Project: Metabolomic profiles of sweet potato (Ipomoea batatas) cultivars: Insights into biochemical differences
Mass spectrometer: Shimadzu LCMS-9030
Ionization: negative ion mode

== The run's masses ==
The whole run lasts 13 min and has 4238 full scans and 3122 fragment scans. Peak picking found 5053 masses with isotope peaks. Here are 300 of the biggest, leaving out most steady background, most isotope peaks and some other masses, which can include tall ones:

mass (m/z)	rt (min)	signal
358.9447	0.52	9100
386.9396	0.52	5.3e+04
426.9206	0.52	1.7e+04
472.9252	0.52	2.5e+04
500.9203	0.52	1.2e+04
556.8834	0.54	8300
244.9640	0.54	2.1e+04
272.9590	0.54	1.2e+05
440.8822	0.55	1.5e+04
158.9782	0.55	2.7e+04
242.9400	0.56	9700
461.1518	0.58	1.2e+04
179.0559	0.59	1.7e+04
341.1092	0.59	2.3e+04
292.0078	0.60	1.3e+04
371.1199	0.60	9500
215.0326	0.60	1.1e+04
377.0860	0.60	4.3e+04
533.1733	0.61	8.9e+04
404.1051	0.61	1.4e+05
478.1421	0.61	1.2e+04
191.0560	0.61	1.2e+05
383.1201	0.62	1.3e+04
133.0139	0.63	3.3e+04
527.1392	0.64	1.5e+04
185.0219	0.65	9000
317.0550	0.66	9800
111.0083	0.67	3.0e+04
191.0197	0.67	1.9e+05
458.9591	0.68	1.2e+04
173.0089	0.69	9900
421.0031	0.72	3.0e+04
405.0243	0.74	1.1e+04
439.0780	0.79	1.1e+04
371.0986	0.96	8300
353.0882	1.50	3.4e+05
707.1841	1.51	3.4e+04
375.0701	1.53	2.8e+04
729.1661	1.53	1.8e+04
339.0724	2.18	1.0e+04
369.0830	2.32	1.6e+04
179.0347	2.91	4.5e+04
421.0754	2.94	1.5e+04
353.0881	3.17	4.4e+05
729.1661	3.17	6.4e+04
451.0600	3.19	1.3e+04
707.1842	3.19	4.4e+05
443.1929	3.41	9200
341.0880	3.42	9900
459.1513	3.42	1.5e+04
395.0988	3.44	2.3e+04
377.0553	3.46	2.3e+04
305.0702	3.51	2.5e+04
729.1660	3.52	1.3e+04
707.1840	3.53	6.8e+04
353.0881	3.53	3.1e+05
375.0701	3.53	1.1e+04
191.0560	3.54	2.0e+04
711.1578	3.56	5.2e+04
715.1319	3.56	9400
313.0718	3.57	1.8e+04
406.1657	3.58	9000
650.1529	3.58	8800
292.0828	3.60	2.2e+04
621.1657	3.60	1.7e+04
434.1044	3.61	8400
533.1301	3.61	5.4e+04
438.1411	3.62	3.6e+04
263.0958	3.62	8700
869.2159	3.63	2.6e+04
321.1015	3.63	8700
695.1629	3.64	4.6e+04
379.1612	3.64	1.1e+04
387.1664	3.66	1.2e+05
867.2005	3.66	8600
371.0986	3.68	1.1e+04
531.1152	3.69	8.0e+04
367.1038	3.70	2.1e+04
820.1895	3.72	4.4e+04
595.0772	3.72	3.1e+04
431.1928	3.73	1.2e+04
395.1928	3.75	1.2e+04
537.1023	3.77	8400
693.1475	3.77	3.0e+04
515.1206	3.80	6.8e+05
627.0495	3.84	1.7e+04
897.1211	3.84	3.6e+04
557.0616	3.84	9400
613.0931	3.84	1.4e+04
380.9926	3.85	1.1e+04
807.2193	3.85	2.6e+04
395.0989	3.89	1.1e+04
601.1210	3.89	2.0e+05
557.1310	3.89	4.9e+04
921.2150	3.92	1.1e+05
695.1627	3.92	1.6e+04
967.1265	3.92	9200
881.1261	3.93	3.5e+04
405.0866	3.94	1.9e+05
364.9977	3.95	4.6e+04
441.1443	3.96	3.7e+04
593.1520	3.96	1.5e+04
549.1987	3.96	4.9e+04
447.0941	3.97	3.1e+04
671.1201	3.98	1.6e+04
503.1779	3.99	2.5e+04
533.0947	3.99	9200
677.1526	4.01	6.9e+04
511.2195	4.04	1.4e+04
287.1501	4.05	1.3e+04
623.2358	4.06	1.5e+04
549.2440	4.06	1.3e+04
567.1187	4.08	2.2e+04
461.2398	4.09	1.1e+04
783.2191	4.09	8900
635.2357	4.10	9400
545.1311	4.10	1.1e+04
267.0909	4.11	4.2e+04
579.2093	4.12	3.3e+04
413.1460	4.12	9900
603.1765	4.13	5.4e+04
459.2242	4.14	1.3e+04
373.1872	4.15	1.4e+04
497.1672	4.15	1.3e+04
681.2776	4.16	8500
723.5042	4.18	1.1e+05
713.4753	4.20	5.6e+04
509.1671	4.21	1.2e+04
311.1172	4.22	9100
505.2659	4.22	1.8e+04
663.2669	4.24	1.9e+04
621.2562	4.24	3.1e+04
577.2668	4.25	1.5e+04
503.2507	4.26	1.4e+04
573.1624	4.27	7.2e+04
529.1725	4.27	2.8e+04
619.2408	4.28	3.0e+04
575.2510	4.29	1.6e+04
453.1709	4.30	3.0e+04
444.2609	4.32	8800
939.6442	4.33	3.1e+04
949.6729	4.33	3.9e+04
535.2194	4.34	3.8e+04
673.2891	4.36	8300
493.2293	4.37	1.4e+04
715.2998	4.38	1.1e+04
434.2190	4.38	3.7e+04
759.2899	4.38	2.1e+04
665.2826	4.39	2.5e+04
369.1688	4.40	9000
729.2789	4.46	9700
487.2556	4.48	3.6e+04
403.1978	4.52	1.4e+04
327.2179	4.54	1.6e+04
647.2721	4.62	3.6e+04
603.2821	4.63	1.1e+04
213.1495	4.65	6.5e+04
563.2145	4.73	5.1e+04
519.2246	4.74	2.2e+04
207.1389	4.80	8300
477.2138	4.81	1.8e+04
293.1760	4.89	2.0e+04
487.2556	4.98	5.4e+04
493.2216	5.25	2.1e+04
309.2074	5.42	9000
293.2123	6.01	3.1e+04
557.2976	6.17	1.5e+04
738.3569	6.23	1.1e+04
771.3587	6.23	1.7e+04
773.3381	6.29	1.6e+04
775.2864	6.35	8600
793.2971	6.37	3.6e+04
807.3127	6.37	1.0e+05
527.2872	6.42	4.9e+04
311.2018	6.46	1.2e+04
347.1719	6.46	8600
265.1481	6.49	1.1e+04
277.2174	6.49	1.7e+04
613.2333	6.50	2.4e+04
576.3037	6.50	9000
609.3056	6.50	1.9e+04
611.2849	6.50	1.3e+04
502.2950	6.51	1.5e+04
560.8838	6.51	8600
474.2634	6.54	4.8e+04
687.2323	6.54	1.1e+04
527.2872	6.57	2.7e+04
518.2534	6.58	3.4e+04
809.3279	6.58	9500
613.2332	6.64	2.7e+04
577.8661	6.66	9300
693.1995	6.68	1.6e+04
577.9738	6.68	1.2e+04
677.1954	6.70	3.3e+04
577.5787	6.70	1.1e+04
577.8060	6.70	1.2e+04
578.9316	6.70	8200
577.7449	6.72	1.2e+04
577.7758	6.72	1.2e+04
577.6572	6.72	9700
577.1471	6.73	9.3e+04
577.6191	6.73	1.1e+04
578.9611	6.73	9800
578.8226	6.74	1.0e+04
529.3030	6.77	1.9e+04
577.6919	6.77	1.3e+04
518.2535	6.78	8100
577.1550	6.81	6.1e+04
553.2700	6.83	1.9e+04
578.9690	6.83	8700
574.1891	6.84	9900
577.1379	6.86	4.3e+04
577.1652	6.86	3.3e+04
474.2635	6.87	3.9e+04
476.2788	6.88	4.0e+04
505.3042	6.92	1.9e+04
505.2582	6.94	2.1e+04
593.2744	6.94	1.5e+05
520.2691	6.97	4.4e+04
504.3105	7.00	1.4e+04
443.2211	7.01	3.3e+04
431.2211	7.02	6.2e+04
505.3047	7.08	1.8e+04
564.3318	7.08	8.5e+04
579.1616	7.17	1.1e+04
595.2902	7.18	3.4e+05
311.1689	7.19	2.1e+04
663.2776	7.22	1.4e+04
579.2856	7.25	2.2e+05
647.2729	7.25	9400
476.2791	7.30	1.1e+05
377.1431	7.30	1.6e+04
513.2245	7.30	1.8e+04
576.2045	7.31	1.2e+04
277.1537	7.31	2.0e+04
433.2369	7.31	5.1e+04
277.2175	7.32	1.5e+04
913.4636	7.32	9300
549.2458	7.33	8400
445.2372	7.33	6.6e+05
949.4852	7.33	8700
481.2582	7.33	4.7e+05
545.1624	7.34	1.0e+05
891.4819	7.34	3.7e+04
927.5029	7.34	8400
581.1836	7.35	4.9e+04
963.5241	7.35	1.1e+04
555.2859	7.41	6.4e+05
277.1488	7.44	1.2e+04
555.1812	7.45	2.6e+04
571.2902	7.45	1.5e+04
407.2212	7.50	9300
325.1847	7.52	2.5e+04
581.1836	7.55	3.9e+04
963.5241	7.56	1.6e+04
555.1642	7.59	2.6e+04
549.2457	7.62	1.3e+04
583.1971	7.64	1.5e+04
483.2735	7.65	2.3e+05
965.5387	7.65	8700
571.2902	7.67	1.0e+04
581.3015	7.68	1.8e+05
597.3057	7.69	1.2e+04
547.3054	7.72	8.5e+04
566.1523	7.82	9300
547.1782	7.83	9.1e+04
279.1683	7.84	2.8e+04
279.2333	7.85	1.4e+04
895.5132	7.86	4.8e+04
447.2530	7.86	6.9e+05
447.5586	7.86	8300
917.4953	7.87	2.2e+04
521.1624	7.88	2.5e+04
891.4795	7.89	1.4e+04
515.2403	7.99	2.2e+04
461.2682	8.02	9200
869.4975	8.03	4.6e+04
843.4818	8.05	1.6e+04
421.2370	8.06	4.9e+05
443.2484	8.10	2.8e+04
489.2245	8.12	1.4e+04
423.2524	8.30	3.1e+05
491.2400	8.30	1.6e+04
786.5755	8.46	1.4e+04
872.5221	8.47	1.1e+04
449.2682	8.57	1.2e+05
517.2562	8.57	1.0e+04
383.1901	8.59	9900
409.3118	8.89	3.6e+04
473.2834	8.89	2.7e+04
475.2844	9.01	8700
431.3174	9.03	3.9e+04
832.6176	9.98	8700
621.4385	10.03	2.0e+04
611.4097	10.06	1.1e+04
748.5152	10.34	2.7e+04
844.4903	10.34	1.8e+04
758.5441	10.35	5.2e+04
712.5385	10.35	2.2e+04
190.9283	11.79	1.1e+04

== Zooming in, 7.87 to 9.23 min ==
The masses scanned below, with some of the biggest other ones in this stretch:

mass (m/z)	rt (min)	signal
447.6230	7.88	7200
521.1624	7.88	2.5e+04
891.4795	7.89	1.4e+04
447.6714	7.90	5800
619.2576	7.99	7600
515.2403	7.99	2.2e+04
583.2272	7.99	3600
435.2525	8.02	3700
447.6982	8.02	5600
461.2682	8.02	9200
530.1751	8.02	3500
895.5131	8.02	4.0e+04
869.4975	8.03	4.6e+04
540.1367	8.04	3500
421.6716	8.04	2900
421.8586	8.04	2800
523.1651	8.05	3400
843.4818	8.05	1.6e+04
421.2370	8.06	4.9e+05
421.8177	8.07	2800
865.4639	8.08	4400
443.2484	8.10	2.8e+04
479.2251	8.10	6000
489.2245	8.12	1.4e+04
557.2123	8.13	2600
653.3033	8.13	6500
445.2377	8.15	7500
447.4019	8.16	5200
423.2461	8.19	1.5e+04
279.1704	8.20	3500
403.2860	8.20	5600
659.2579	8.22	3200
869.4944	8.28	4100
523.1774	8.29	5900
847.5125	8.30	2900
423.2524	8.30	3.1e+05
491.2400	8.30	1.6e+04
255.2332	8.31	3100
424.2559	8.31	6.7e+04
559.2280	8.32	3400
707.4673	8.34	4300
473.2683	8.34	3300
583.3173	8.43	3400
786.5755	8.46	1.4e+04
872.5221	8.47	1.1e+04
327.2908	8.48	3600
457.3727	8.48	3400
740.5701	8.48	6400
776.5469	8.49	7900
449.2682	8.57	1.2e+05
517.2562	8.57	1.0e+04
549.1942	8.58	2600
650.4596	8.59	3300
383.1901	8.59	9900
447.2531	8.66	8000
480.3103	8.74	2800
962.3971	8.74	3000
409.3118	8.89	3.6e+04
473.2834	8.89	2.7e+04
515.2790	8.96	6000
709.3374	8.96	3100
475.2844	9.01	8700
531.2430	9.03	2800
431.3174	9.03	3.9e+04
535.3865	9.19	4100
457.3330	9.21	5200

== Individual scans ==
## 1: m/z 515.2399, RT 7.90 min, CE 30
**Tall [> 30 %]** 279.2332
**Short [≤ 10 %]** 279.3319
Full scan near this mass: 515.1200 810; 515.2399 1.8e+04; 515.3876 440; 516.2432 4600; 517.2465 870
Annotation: Likely formula C22H41O7P ([M-H+HCOONa]-, ion C23H41NaO9P-). Another ion of the same compound would help confirm this. (p = 0.75).
Peaks: 279.2332 C18H31O2-

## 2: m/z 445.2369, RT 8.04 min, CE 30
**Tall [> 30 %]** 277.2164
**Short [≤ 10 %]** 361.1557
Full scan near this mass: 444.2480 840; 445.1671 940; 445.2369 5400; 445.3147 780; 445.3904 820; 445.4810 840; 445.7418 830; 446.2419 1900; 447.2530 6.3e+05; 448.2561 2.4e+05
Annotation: Tentative composition C20H39NaO7P-. Another ion of the same compound would help confirm this. (p = 0.55) The spectrum may be mixed.
Peaks: 277.2164 C18H29O2-

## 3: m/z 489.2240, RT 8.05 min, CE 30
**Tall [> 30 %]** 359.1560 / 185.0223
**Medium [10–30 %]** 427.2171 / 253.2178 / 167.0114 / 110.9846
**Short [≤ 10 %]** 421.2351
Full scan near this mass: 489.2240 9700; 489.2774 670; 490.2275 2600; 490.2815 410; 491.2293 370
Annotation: Likely formula C20H39O7P ([M-H+HCOONa]-, ion C21H39NaO9P-). Another ion of the same compound would help confirm this. (p = 0.76).
Peaks: 253.2178 C16H29O2-

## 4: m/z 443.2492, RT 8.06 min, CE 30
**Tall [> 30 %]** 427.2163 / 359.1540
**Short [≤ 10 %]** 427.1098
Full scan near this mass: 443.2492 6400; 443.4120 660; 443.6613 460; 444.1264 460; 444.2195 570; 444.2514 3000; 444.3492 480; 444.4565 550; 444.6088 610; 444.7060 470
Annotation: Ranked ion formulas (unconfirmed): C24H35N4O2S-, score 0.12. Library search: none.

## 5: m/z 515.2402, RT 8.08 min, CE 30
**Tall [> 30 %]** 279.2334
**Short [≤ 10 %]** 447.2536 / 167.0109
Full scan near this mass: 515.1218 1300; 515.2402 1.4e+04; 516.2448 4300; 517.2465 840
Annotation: Likely formula C22H41O7P ([M-H+HCOONa]-, ion C23H41NaO9P-). Another ion of the same compound would help confirm this. (p = 0.75).
Peaks: 447.2536 C22H40O7P-; 279.2334 C18H31O2-

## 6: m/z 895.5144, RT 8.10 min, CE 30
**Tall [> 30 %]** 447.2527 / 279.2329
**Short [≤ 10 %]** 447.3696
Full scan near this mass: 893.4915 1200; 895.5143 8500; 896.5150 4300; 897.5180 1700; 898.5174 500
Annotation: Comes out with scan 1, and together they fit one molecule, C22H41O7P, as [M-H+HCOONa]- there and [2M-H]- here. So this ion is probably C44H81O14P2-.
Peaks: 279.2329 C18H31O2-

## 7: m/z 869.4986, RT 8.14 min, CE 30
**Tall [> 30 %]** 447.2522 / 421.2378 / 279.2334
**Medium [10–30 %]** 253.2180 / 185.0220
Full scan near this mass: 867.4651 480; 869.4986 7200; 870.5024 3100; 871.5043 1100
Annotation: Tentative composition C43H79ClO13P-. Another ion of the same compound would help confirm this. (p = 0.52).
Peaks: 279.2334 C18H31O2-; 253.2180 C16H29O2-

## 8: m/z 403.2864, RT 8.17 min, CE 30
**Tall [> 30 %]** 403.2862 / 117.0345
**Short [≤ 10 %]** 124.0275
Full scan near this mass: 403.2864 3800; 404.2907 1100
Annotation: Tentative composition C25H39O4-. A better scan would help confirm this. (p = 0.87).
Structure candidates for C25H40O4 [M-H]-, most likely first: hexadecyl 3-(3,4-dihydroxyphenyl)prop-2-enoate, CCCCCCCCCCCCCCCCOC(=O)C=Cc1ccc(O)c(O)c1: 0.28; hexadecyl 3-(3,5-dihydroxyphenyl)prop-2-enoate, CCCCCCCCCCCCCCCCOC(=O)C=Cc1cc(O)cc(O)c1: 0.06; bis(2-ethylhexyl) 2-phenylpropanedioate, CCCCC(CC)COC(=O)C(C(=O)OCC(CC)CCCC)c1ccccc1: 0.05; not listed: 0.61
Peaks: 403.2862 precursor; 117.0345 C8H5O-

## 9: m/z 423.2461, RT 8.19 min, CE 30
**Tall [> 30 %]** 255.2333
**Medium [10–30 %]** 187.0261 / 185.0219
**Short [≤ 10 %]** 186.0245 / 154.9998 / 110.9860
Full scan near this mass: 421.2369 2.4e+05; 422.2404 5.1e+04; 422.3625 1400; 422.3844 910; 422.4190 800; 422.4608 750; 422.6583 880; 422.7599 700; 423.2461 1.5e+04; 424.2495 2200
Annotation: Ranked ion formulas (unconfirmed): C17H35N4O8-, score 0.15. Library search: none.

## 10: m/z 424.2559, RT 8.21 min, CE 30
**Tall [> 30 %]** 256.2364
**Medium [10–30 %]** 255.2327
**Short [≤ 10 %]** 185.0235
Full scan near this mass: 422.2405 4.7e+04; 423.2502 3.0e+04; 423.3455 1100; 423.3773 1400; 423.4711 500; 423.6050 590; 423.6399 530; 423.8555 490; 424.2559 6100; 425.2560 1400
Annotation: Tentative composition C20H40O7P-. The selected precursor is its M+1 isotope peak.

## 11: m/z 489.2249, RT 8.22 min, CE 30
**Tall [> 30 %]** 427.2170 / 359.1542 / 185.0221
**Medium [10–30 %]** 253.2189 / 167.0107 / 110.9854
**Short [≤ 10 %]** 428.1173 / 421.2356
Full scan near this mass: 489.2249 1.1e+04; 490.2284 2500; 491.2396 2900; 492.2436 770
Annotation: Likely formula C20H39O7P ([M-H+HCOONa]-, ion C21H39NaO9P-). Another ion of the same compound would help confirm this. (p = 0.76).
Peaks: 421.2356 C20H38O7P-

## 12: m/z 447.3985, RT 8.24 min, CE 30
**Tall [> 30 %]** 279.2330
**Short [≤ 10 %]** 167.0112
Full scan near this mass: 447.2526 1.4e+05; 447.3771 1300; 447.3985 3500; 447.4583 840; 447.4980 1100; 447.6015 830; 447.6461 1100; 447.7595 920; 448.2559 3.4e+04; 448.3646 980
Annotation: Ranked ion formulas (unconfirmed): C28H51N2O2-, score 0.14. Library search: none. The spectrum may be mixed.

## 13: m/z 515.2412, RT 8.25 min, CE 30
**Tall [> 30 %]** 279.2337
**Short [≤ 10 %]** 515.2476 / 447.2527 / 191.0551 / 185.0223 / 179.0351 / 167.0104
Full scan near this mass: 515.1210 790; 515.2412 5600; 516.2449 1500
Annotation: Tentative composition C23H41NaO9P-. Another ion of the same compound would help confirm this. (p = 0.58).
Peaks: 447.2527 C22H40O7P-; 279.2337 C18H31O2-; 191.0551 C7H11O6-

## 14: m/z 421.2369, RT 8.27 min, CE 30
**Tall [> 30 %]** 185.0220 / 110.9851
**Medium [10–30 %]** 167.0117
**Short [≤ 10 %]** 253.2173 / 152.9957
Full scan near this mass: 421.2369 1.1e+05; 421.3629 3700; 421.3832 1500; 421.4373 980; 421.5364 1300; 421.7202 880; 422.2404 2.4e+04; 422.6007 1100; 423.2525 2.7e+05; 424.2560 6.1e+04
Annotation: This mass peaks at the same time as that of scan 3, and together they fit one molecule, C20H39O7P, as [M-H+HCOONa]- there and [M-H]- here. That would make the ion C20H38O7P-.
Structure candidates for C20H39O7P [M-H]-, most likely first: CCCCCCC=CCCCCCCCC(=O)OCC(O)COP(=O)(O)OC (in silico): 0.17; not listed: 0.83
Peaks: 253.2173 C16H29O2-; 185.0220 C4H10O6P-; 167.0117 C4H8O5P-; 152.9957 C3H6O5P-; 110.9851 CH4O4P-

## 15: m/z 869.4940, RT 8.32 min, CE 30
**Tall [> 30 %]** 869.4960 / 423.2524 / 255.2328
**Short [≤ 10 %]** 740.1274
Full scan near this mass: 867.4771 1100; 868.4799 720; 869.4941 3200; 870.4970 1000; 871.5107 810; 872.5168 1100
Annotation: Tentative composition C43H79ClO13P-. Another ion of the same compound would help confirm this. (p = 0.51).
Peaks: 869.4960 precursor; 255.2328 C16H31O2-

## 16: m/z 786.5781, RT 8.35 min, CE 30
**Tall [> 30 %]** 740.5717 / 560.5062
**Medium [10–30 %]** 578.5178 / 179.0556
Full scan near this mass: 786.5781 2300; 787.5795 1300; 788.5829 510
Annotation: The ion is C43H80NO11-.

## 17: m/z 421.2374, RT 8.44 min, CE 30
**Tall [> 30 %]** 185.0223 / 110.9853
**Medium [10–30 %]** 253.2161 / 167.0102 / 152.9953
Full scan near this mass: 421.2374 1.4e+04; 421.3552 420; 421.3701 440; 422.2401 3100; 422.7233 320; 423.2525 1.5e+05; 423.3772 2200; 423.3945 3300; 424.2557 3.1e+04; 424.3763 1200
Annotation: This mass peaks at the same time as that of scan 3, and the two masses fit one molecule, C20H39O7P, as [M-H+HCOONa]- there and [M-H]- here. That would make the ion C20H38O7P-.
Structure candidates for C20H39O7P [M-H]-, most likely first: CCCCCCC=CCCCCCCCC(=O)OCC(O)COP(=O)(O)OC (in silico): 0.17; not listed: 0.83
Peaks: 253.2161 C16H29O2-; 185.0223 C4H10O6P-; 152.9953 C3H6O5P-; 110.9853 CH4O4P-

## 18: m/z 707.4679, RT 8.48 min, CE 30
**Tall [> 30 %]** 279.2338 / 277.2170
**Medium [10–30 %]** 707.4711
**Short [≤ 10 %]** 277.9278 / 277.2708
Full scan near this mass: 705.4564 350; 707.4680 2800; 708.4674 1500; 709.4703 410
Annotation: Likely formula C40H69O8P ([M-H]-, ion C40H68O8P-). (p = 0.92). Class: Glycerophospholipids.
Peaks: 707.4711 precursor; 279.2338 C18H31O2-; 277.2170 C18H29O2-

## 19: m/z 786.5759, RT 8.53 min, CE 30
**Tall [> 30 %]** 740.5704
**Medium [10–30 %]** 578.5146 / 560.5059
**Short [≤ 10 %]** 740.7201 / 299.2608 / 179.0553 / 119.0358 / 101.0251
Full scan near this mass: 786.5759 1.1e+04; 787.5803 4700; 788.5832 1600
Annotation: The ion is C43H80NO11-. (p = 1.00). Class: Sphingolipids.
Peaks: 740.5704 C42H78NO9-; 578.5146 C36H68NO4-; 560.5059 C36H66NO3-; 179.0553 C6H11O6-; 119.0358 C4H7O4-

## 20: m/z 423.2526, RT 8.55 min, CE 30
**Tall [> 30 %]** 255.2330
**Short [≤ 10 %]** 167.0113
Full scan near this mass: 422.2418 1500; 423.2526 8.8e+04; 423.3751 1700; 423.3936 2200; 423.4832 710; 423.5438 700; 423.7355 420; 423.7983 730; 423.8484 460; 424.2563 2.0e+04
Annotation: [M-H]- of C20H41O7P; a weak lead is CCCCCCCCCCCCCCCC(=O)OCC(O)COP(=O)(O)OC or something close to it. (p = 0.55). Class: Glycerophospholipids.
Peaks: 255.2330 C16H31O2-

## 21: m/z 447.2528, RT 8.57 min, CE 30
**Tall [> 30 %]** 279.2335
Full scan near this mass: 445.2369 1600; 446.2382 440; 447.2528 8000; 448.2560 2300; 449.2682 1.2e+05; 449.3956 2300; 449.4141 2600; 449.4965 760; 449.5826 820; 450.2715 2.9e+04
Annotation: [M-H]- of C22H41O7P; a weak lead is CCCCCC=CCC=CCCCCCCCC(=O)OCC(O)COP(=O)(O)OC or something close to it. (p = 0.56). Class: Glycerophospholipids.
Peaks: 279.2335 C18H31O2-

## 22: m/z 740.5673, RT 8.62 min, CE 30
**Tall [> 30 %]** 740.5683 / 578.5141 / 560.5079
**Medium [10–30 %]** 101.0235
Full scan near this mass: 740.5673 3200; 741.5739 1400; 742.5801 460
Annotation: This mass peaks at the same time as that of scan 16, and together they fit one molecule, C42H79NO9, as [M+HCOO]- there and [M-H]- here. The ion is then C42H78NO9-.

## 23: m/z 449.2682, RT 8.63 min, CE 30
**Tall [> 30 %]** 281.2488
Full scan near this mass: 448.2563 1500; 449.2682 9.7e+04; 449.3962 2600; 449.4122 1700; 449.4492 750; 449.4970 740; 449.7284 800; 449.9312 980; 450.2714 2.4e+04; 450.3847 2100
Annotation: Likely formula C22H43O7P ([M-H]-, ion C22H42O7P-). (p = 0.99). Class: Glycerophospholipids.
Structure candidates for C22H43O7P [M-H]-, most likely first: CCCCCCCCC=CCCCCCCCC(=O)OCC(O)COP(=O)(O)OC: 0.47; CCCCCCCCC=CCCCCCCCC(=O)OC(CO)COP(=O)(O)OC: 0.17; (2-methoxy-3-phosphonooxypropyl) (Z)-octadec-9-enoate, CCCCCCCCC=CCCCCCCCC(=O)OCC(COP(=O)(O)O)OC: 0.04; not listed: 0.32
Peaks: 281.2488 C18H33O2-

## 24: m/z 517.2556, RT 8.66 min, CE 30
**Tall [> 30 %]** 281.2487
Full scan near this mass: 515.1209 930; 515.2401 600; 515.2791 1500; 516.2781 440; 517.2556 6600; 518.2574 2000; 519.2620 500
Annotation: Elutes with scan 23, and together they fit one molecule, C22H43O7P, as [M-H]- there and [M-H+HCOONa]- here. That would make the ion C23H43NaO9P-.
Peaks: 281.2487 C18H33O2-

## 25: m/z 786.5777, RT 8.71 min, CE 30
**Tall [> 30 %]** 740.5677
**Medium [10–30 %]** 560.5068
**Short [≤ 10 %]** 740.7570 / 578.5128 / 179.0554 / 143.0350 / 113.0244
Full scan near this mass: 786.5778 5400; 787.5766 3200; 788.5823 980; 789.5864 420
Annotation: The ion is C43H80NO11-. (p = 1.00). Class: Sphingolipids.
Peaks: 740.5677 C42H78NO9-; 578.5128 C36H68NO4-; 560.5068 C36H66NO3-; 179.0554 C6H11O6-; 113.0244 C5H5O3-

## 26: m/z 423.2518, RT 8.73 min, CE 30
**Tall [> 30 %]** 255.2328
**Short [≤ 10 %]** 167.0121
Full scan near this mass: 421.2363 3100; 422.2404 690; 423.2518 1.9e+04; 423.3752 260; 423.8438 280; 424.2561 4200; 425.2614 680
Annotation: [M-H]- of C20H41O7P; a weak lead is CCCCCCCCCCCCCCCC(=O)OCC(O)COP(=O)(O)OC or something close to it. (p = 0.55). Class: Glycerophospholipids.
Peaks: 255.2328 C16H31O2-; 167.0121 C4H8O5P-

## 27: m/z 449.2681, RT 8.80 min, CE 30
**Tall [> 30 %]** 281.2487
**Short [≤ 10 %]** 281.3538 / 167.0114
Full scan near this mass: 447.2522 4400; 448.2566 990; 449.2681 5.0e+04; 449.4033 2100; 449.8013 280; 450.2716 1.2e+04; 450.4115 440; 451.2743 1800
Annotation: Likely formula C22H43O7P ([M-H]-, ion C22H42O7P-). (p = 0.99). Class: Glycerophospholipids.
Structure candidates for C22H43O7P [M-H]-, most likely first: CCCCCCCCC=CCCCCCCCC(=O)OCC(O)COP(=O)(O)OC: 0.47; CCCCCCCCC=CCCCCCCCC(=O)OC(CO)COP(=O)(O)OC: 0.17; (2-methoxy-3-phosphonooxypropyl) (Z)-octadec-9-enoate, CCCCCCCCC=CCCCCCCCC(=O)OCC(COP(=O)(O)O)OC: 0.04; not listed: 0.32
Peaks: 281.2487 C18H33O2-; 167.0114 C4H8O5P-

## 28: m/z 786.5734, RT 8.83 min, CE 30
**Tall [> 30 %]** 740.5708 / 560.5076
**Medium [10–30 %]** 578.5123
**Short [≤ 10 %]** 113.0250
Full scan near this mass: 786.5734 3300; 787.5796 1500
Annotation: The ion is C43H80NO11-. (p = 1.00). Class: Sphingolipids.
Peaks: 740.5708 C42H78NO9-; 578.5123 C36H68NO4-; 113.0250 C5H5O3-

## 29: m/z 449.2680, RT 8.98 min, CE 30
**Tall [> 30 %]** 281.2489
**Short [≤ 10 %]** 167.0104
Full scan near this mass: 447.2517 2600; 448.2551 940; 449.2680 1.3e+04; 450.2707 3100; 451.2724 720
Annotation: Likely formula C22H43O7P ([M-H]-, ion C22H42O7P-). (p = 0.99). Class: Glycerophospholipids.
Structure candidates for C22H43O7P [M-H]-, most likely first: CCCCCCCCC=CCCCCCCCC(=O)OCC(O)COP(=O)(O)OC: 0.47; CCCCCCCCC=CCCCCCCCC(=O)OC(CO)COP(=O)(O)OC: 0.17; (2-methoxy-3-phosphonooxypropyl) (Z)-octadec-9-enoate, CCCCCCCCC=CCCCCCCCC(=O)OCC(COP(=O)(O)O)OC: 0.04; not listed: 0.32
Peaks: 281.2489 C18H33O2-; 167.0104 C4H8O5P-

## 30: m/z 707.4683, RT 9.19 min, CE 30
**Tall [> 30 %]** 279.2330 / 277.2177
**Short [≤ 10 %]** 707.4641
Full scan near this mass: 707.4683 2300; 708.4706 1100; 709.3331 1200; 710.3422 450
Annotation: Likely formula C40H69O8P ([M-H]-, ion C40H68O8P-). (p = 0.99). Class: Glycerophospholipids.
Structure candidates for C40H69O8P [M-H]-, most likely first: CCCCCC=CCC=CCC=CCCCCC(=O)OCC(COP(=O)(O)OC)OC(=O)CCCCCCCC=CCC=CCCCCC (in silico): 0.16; not listed: 0.84
Peaks: 707.4641 precursor; 279.2330 C18H31O2-; 277.2177 C18H29O2-

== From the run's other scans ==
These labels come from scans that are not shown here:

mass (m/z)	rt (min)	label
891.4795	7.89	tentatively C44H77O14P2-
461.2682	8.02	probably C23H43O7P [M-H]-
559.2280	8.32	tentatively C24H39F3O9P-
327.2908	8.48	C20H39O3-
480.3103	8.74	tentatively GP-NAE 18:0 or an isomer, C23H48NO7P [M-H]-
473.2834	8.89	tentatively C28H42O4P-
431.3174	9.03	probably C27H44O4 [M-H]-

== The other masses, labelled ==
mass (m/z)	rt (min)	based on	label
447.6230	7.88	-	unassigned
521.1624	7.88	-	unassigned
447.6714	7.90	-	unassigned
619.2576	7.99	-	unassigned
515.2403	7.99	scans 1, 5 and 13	probably C22H41O7P [M-H+HCOONa]-
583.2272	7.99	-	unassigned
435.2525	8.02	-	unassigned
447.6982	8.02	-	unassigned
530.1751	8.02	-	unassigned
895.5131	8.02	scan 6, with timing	probably [2M-H]- of the molecule that gives 515.2403 (C22H41O7P)
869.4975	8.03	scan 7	tentatively C43H79ClO13P-
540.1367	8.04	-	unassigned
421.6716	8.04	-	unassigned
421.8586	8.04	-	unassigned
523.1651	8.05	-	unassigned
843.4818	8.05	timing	probably [2M-H]- of the molecule that gives 421.2370 (C20H39O7P)
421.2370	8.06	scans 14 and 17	probably C20H39O7P [M-H]-
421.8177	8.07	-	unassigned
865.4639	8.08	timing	probably [2M+Na-2H]- of the molecule that gives 421.2370 (C20H39O7P)
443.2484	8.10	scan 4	unassigned
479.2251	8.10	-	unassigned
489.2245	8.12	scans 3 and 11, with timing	probably [M-H+HCOONa]- of the molecule that gives 421.2370 (C20H39O7P)
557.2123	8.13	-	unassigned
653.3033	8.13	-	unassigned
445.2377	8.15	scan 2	tentatively C20H39NaO7P- (the spectrum may be mixed)
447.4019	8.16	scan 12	unassigned
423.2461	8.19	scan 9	unassigned
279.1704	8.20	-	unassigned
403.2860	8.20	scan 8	tentatively C25H39O4-
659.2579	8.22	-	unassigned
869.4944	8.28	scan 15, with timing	tentatively C43H79ClO13P-, though it may just be [2M+Na-2H]- of the molecule that gives 423.2524 (tentatively CCCCCCCCCCCCCCCC(=O)OCC(O)COP(=O)(O)OC or an isomer)
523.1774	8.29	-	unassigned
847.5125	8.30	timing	probably [2M-H]- of the molecule that gives 423.2524 (tentatively CCCCCCCCCCCCCCCC(=O)OCC(O)COP(=O)(O)OC or an isomer)
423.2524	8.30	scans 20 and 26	tentatively CCCCCCCCCCCCCCCC(=O)OCC(O)COP(=O)(O)OC or an isomer, C20H41O7P [M-H]-
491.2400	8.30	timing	probably [M-H+HCOONa]- of the molecule that gives 423.2524 (tentatively CCCCCCCCCCCCCCCC(=O)OCC(O)COP(=O)(O)OC or an isomer)
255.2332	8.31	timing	probably an in-source fragment of the molecule that gives 423.2524 (tentatively CCCCCCCCCCCCCCCC(=O)OCC(O)COP(=O)(O)OC or an isomer)
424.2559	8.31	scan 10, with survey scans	probably an isotope peak of 423.2524
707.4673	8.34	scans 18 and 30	probably C40H69O8P [M-H]-
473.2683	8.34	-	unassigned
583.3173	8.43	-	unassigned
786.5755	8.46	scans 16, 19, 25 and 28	probably C43H80NO11-, which with 740.5701 and 776.5469 fits [M+HCOO]- of C42H79NO9
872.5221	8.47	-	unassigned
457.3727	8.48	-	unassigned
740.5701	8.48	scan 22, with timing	probably [M-H]- of the molecule that gives 786.5755 (C42H79NO9)
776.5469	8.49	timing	probably [M+Cl]- of the molecule that gives 786.5755 (C42H79NO9)
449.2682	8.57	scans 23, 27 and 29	probably C22H43O7P [M-H]-
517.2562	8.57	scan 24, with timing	probably [M-H+HCOONa]- of the molecule that gives 449.2682 (C22H43O7P)
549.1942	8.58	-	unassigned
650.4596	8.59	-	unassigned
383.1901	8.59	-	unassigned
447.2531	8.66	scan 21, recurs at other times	tentatively CCCCCC=CCC=CCCCCCCCC(=O)OCC(O)COP(=O)(O)OC or an isomer, C22H41O7P [M-H]- (perhaps background, or a peak's tail)
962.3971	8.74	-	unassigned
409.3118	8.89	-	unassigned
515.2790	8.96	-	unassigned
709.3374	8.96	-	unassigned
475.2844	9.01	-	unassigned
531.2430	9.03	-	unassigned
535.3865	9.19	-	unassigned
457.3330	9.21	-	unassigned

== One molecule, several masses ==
- At 7.99 min, 2 masses probably come from one molecule, C22H41O7P: 515.2403 [M-H+HCOONa]- and 895.5131 [2M-H]-.
- At 8.06 min, 4 masses probably come from one molecule, C20H39O7P: 421.2370 [M-H]-, 489.2245 [M-H+HCOONa]-, 843.4818 [2M-H]- and 865.4639 [2M+Na-2H]-.
- At 8.30 min, 4 masses probably come from one molecule, tentatively CCCCCCCCCCCCCCCC(=O)OCC(O)COP(=O)(O)OC or an isomer (C20H41O7P): 423.2524 [M-H]-, 491.2400 [M-H+HCOONa]-, 847.5125 [2M-H]- and 255.2332 fragment.
- At 8.46 min, 3 masses probably come from one molecule, C42H79NO9: 786.5755 [M+HCOO]-, 740.5701 [M-H]- and 776.5469 [M+Cl]-.
- At 8.57 min, 2 masses probably come from one molecule, C22H43O7P: 449.2682 [M-H]- and 517.2562 [M-H+HCOONa]-.